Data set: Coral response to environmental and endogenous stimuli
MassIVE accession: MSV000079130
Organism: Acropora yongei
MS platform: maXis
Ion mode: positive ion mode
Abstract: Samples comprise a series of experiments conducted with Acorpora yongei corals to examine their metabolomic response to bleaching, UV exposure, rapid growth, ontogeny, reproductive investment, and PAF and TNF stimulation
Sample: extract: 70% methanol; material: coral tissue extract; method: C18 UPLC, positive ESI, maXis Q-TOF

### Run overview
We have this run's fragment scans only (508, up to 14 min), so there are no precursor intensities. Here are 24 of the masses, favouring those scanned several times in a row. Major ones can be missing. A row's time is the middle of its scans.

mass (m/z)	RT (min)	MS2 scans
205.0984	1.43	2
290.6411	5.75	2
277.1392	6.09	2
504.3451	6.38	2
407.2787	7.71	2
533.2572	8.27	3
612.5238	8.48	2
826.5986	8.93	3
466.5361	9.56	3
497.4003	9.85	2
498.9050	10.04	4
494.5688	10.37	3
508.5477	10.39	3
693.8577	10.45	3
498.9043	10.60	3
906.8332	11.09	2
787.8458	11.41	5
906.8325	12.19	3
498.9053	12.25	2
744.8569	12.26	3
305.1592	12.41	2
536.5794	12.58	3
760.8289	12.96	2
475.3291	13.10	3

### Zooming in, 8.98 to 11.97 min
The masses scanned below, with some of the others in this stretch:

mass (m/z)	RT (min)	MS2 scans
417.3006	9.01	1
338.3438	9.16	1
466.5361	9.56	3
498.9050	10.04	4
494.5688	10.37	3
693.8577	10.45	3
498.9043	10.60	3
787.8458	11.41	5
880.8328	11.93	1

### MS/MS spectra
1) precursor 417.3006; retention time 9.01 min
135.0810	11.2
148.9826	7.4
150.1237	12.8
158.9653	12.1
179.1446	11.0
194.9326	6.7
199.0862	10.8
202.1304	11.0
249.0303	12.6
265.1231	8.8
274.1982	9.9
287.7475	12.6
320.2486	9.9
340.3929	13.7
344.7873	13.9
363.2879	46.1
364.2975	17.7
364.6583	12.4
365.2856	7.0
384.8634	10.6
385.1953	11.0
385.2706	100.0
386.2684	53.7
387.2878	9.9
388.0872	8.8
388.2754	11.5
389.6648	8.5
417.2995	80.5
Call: Likely formula C24H42O4 ([M+Na]+, ion C24H42NaO4+). A better scan would help confirm this. Confidence 0.76.
Fragment ions:
- 135.0810 C9H11O+
- 179.1446 C12H19O+
- 385.2706 C23H38NaO3+ (loss of CH4O)
- 387.2878 C23H40NaO3+ (loss of CH2O)
- 417.2995 C24H42NaO4+ (precursor)

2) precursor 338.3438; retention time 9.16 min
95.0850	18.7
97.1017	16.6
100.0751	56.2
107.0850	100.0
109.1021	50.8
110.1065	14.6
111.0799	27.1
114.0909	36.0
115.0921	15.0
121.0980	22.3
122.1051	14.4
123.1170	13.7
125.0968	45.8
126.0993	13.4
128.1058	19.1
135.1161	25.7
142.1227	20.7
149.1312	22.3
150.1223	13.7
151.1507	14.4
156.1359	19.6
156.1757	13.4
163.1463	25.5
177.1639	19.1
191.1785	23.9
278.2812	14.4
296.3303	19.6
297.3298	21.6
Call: Tentative composition C22H44NO+. Confidence 0.72.
Fragment ions:
- 95.0850 C7H11+
- 97.1017 C7H13+
- 100.0751 C5H10NO+
- 107.0850 C8H11+
- 109.1021 C8H13+
- 111.0799 C7H11O+
- 114.0909 C6H12NO+
- 123.1170 C9H15+
- 125.0968 C8H13O+
- 128.1058 C7H14NO+
- 135.1161 C10H15+
- 142.1227 C8H16NO+ (loss of C14H28)
- 149.1312 C11H17+
- 156.1757 C10H22N+ (loss of C12H22O)
- 163.1463 C12H19+
- 177.1639 C13H21+
- 278.2812 C19H36N+ (loss of C3H8O)
- 296.3303 C20H42N+ (loss of C2H2O)

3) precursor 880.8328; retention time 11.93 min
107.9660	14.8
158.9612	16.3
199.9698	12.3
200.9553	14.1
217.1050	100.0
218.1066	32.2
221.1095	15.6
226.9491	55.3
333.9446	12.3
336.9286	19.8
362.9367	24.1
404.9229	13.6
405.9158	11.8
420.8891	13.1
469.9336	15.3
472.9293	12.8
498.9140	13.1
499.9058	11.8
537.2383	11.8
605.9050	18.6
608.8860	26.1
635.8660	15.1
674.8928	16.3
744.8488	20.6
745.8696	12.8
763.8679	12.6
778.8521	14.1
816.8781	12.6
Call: Tentative composition C55H110NO6+. Much of the strong signal is not assigned to this ion.

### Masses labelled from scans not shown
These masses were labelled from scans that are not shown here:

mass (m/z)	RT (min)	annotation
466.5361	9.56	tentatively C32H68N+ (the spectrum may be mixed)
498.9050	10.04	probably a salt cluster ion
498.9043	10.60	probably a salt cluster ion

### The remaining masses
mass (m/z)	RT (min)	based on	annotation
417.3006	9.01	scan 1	probably C24H42O4 [M+Na]+
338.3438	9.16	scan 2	tentatively C22H44NO+
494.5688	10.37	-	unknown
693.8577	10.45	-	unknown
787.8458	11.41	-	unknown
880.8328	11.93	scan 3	tentatively C55H110NO6+ (the spectrum may be mixed)